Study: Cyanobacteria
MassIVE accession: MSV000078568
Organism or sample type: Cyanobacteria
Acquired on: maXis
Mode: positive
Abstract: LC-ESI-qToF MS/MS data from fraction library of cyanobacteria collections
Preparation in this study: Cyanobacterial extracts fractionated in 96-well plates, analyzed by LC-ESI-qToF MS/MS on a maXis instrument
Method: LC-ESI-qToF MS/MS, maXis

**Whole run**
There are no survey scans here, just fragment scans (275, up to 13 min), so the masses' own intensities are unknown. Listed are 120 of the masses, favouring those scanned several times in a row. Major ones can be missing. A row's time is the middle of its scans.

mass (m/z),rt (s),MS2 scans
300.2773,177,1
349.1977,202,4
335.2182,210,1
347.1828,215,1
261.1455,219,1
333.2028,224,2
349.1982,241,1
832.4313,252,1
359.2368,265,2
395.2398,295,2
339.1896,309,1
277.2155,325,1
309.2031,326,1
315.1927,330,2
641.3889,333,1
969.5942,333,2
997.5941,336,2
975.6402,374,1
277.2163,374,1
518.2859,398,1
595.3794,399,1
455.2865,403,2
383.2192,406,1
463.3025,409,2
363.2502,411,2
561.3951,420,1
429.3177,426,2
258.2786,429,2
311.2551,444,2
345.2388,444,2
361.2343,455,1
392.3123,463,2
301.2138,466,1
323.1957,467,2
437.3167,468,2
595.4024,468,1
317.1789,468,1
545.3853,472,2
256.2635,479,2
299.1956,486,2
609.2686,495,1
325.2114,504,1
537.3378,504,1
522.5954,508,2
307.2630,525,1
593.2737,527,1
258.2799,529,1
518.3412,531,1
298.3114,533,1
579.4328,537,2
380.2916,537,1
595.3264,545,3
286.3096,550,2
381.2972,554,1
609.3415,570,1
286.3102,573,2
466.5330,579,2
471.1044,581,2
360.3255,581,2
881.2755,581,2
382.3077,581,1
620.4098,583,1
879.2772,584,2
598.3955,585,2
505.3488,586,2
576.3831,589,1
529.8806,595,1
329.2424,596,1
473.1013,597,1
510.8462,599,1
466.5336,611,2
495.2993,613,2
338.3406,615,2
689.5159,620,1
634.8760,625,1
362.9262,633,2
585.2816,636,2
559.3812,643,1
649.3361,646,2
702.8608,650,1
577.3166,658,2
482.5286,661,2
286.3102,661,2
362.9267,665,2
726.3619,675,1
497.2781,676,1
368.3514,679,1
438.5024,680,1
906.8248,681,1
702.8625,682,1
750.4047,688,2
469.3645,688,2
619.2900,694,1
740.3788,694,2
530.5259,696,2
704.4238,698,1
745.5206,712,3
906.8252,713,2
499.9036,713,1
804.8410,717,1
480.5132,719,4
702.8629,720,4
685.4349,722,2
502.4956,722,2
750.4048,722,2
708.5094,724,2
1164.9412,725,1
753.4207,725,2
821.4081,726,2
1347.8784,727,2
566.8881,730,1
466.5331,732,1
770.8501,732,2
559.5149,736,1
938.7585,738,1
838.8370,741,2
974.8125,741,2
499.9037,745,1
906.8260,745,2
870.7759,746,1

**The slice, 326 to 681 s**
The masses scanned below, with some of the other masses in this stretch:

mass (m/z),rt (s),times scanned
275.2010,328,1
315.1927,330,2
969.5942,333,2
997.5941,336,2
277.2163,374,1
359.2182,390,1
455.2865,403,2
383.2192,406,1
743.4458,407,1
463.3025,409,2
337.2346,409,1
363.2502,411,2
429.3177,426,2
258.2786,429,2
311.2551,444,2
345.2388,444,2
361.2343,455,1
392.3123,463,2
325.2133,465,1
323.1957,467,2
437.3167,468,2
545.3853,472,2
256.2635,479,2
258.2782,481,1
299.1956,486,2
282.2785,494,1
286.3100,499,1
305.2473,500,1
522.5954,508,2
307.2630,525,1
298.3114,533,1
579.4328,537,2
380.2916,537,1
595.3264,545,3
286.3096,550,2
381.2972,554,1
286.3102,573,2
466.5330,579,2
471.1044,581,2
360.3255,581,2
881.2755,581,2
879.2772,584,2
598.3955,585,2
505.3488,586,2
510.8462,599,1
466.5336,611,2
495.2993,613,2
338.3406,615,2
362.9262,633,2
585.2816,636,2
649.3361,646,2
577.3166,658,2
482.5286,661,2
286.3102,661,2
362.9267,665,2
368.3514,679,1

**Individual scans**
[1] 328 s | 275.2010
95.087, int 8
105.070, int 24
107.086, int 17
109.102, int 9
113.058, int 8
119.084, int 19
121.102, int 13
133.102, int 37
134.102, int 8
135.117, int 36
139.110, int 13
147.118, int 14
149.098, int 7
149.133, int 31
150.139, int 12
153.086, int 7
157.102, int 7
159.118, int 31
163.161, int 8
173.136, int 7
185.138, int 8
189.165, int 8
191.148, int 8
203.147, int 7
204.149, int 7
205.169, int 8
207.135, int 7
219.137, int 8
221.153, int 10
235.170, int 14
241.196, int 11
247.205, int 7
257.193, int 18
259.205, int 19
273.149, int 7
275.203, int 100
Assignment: The ion is C18H27O2+.
Fragment ions:
  275.203: precursor
  247.205: C17H27O+
  235.170: C15H23O2+
  221.153: C14H21O2+
  219.137: C14H19O2+
  189.165: C14H21+
  159.118: C12H15+
  157.102: C12H13+
  149.133: C11H17+
  147.118: C11H15+
  139.110: C9H15O+
  135.117: C10H15+
  133.102: C10H13+
  121.102: C9H13+
  119.084: C9H11+
  109.102: C8H13+
  107.086: C8H11+
  105.070: C8H9+
  95.087: C7H11+

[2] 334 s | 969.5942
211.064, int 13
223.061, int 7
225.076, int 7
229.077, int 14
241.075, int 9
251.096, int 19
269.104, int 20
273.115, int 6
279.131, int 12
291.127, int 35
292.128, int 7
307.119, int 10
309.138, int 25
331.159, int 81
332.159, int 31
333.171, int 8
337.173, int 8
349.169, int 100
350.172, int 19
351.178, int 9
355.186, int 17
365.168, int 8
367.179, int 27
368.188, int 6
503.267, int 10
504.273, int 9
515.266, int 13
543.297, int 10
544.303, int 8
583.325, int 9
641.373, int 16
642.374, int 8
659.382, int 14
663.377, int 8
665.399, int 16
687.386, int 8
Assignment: Best ion formula, uncertain: C50H81N8O11+. This scan alone may not settle the call.
Fragment ions:
  251.096: C7H15N4O6+

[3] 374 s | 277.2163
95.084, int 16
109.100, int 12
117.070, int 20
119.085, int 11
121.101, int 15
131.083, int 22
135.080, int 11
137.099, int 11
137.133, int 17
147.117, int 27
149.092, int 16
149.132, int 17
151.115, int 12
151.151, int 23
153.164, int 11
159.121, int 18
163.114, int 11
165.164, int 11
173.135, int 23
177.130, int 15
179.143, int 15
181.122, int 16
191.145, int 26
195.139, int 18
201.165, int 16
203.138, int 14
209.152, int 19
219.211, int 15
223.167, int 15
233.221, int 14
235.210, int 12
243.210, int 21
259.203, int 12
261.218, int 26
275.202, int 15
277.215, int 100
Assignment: Best ion formula, uncertain: C18H29O2+.
Fragment ions:
  277.215: precursor
  259.203: C18H27O+
  223.167: C14H23O2+
  219.211: C16H27+
  209.152: C13H21O2+
  201.165: C15H21+
  195.139: C12H19O2+
  181.122: C11H17O2+
  179.143: C12H19O+
  165.164: C12H21+
  163.114: C11H15O+
  153.164: C11H21+
  149.132: C11H17+
  147.117: C11H15+
  137.133: C10H17+
  135.080: C9H11O+
  121.101: C9H13+
  119.085: C9H11+
  117.070: C9H9+
  109.100: C8H13+
  95.084: C7H11+

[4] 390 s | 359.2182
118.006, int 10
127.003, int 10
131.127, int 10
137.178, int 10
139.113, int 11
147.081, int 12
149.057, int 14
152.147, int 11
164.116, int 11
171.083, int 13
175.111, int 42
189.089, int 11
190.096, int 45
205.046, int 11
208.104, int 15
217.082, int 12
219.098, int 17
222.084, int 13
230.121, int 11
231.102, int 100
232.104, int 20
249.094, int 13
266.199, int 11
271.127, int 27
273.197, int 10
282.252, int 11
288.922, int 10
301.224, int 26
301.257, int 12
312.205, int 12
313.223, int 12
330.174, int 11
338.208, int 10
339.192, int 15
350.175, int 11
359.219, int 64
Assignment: Best ion formula, uncertain: C20H32NaO4+. This scan alone may not settle the call.

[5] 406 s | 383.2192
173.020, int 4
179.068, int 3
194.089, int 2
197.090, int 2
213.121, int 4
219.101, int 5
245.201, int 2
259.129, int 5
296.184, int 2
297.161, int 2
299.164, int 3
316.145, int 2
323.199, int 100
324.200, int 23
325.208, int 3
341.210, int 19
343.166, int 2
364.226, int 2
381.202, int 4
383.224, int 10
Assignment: C22H32NaO4+; most likely C22H32O4 as [M+Na]+. No structure assigned.
Fragment ions:
  341.210: C20H30NaO3+
  323.199: C20H28NaO2+
  259.129: C14H20NaO3+

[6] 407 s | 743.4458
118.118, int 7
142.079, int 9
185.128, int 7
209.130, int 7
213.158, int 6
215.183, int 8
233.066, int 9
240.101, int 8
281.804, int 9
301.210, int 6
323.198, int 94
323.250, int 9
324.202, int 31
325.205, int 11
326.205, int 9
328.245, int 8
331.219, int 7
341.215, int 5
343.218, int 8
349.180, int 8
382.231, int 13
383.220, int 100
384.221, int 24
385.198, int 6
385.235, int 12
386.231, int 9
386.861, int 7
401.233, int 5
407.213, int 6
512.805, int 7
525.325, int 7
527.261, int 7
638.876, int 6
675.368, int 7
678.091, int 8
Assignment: Elutes with scan 5, and the two masses fit one molecule, C22H32O4, as [M+Na]+ there and [2M+Na]+ here. So this ion is probably C44H64NaO8+.
Fragment ions:
  525.325: C32H45O6+
  341.215: C15H33O8+
  233.066: C9H13O7+

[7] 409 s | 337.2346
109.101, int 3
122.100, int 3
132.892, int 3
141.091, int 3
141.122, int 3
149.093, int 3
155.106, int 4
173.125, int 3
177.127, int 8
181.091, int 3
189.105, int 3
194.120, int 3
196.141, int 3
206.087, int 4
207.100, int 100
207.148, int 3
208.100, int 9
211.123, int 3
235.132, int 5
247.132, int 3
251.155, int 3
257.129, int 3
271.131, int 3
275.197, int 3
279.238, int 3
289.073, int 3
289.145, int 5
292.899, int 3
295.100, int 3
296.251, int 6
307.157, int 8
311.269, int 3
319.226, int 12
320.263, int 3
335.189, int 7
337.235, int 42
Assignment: C18H34NaO4+; most likely C18H34O4 as [M+Na]+. No structure assigned. This scan alone may not settle the call.
Fragment ions:
  337.235: precursor
  319.226: C18H32NaO3+
  235.132: C12H20NaO3+
  207.100: C10H16NaO3+
  177.127: C12H17O+

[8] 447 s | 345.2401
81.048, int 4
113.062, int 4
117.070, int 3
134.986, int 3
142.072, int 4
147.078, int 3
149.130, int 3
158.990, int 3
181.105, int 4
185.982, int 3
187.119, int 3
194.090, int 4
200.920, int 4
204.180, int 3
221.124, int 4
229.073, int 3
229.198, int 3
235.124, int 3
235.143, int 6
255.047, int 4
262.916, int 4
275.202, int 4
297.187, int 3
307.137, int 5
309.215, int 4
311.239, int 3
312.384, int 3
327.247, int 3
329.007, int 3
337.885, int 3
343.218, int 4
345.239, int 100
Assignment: Best ion formula, uncertain: C22H33O3+. This scan alone may not settle the call.

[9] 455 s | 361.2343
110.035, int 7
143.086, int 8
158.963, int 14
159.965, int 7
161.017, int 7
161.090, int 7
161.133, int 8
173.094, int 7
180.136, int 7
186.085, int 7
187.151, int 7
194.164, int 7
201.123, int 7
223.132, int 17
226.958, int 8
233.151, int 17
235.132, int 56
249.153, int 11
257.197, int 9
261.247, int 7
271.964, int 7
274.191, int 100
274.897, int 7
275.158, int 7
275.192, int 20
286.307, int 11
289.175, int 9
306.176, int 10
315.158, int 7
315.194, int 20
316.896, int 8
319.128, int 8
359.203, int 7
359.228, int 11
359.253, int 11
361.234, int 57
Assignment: Best ion formula, uncertain: C20H34NaO4+. This scan alone may not settle the call.
Fragment ions:
  361.234: precursor
  315.194: C18H28NaO3+
  289.175: C16H26NaO3+
  201.123: C12H18NaO+
  173.094: C10H14NaO+
  161.133: C12H17+
  143.086: C11H11+

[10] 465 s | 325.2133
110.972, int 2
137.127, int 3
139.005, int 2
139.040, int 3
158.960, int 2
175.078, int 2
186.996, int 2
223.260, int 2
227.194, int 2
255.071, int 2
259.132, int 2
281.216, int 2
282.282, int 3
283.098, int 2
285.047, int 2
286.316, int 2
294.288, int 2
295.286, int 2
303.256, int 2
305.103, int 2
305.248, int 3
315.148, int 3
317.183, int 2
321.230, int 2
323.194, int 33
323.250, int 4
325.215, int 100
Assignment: The ion is C20H30NaO2+. Another ion of the same compound would help confirm this.

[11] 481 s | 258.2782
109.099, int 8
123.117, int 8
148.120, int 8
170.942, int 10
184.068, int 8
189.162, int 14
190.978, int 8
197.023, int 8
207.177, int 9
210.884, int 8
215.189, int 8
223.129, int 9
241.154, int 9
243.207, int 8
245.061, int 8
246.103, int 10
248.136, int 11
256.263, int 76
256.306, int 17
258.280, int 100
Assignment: Best ion formula, uncertain: C16H36NO+. This scan alone may not settle the call.

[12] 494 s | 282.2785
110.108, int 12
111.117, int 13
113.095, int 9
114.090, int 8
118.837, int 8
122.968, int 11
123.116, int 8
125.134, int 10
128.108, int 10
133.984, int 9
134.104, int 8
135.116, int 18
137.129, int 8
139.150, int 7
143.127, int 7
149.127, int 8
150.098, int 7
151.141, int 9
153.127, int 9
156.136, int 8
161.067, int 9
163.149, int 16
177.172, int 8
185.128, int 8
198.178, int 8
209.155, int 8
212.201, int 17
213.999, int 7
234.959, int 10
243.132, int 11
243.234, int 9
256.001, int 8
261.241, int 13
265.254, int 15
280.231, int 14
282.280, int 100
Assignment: Best ion formula, uncertain: C18H36NO+.

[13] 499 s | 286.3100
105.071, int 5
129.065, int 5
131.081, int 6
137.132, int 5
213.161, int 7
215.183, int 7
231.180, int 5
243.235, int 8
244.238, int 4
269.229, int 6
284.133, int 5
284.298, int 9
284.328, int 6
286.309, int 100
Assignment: Best ion formula, uncertain: C18H40NO+. This scan alone may not settle the call.

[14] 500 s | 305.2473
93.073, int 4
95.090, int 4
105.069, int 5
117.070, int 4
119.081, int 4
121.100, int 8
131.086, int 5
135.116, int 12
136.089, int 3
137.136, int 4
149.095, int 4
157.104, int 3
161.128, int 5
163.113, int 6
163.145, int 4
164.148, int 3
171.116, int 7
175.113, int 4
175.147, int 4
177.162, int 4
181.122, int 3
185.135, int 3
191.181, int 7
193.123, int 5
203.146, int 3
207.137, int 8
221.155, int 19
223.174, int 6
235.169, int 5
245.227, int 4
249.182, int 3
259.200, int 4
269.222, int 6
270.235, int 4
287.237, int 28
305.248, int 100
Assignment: The ion is C20H33O2+.
Fragment ions:
  305.248: precursor
  287.237: C20H31O+
  249.182: C16H25O2+
  245.227: C18H29+
  235.169: C15H23O2+
  221.155: C14H21O2+
  207.137: C13H19O2+
  193.123: C12H17O2+
  191.181: C14H23+
  181.122: C11H17O2+
  177.162: C13H21+
  175.147: C13H19+
  175.113: C12H15O+
  163.113: C11H15O+
  149.095: C10H13O+
  135.116: C10H15+
  131.086: C10H11+
  121.100: C9H13+
  117.070: C9H9+
  105.069: C8H9+

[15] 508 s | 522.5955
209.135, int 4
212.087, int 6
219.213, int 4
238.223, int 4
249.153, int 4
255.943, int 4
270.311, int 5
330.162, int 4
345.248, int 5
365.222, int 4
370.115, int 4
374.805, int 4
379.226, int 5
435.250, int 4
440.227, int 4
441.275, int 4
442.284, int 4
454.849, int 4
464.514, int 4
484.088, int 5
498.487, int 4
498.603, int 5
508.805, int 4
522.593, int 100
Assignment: Best ion formula, uncertain: C36H76N+. This scan alone may not settle the call.

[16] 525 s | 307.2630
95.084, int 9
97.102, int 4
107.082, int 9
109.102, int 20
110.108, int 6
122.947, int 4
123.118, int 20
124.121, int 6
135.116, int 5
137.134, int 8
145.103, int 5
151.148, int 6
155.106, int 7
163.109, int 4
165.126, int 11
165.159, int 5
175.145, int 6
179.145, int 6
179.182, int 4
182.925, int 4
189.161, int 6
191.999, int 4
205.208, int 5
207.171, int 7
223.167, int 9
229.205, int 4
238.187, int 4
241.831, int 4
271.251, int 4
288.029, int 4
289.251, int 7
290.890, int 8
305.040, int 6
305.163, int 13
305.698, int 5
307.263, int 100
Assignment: The ion is C20H35O2+.

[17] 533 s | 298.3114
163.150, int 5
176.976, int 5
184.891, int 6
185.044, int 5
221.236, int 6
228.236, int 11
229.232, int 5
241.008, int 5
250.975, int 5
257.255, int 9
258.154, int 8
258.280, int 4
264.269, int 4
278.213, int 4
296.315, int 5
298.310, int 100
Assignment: The ion is C19H40NO+. This scan alone may not settle the call.

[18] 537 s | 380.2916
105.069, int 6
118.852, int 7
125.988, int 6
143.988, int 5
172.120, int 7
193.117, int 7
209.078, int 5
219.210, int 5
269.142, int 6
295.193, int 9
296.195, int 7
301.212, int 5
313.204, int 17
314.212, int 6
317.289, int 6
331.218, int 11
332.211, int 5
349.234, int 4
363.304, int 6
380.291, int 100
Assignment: Best ion formula, uncertain: C24H39NNaO+. Another ion of the same compound would help confirm this.

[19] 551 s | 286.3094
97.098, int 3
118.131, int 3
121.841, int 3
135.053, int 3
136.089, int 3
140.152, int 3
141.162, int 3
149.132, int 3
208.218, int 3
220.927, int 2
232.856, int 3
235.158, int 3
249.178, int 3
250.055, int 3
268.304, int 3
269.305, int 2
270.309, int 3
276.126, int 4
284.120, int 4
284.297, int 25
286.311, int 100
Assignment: The ion is C18H40NO+. This scan alone may not settle the call.

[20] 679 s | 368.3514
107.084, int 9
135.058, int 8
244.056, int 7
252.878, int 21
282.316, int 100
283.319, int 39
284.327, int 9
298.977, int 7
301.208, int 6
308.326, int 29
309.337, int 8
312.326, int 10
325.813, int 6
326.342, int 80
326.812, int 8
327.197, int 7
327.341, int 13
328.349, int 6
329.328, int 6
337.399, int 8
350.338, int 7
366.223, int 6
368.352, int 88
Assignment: The ion is C23H46NO2+.
Fragment ions:
  368.352: precursor
  350.338: C23H44NO+
  326.342: C21H44NO+
  312.326: C20H42NO+
  282.316: C19H40N+
  107.084: C8H11+

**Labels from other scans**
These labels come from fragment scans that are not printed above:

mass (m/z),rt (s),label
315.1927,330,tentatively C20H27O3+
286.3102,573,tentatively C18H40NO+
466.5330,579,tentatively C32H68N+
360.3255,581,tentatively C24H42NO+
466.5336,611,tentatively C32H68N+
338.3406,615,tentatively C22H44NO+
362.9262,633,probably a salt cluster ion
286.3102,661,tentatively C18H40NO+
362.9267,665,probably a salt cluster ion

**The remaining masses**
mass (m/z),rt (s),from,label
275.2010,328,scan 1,C18H27O2+
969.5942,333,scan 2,tentatively C50H81N8O11+
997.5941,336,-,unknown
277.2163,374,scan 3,tentatively C18H29O2+
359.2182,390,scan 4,tentatively C20H32NaO4+
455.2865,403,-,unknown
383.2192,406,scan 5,probably C22H32O4 [M+Na]+
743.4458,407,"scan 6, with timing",probably [2M+Na]+ of the molecule that gives 383.2192 (C22H32O4)
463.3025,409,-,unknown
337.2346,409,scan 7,probably C18H34O4 [M+Na]+
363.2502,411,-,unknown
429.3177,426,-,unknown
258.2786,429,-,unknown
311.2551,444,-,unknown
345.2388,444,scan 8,tentatively C22H33O3+
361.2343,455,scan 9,tentatively C20H34NaO4+
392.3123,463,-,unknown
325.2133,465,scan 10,probably C20H30NaO2+
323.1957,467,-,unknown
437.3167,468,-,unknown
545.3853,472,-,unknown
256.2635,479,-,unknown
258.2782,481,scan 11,tentatively C16H36NO+
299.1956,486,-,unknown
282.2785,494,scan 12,tentatively C18H36NO+
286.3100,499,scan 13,tentatively C18H40NO+
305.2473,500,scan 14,C20H33O2+
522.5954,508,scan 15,tentatively C36H76N+
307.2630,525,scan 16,probably C20H35O2+
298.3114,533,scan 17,probably C19H40NO+
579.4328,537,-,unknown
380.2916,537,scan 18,tentatively C24H39NNaO+
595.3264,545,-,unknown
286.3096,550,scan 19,probably C18H40NO+
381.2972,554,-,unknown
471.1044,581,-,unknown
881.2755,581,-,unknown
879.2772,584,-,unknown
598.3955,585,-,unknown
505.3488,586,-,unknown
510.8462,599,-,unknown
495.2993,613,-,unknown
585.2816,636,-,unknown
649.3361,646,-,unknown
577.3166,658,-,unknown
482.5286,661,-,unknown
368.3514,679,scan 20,C23H46NO2+

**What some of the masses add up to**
- At 406 s, 2 masses probably come from one molecule, C22H32O4: 383.2192 [M+Na]+ and 743.4458 [2M+Na]+.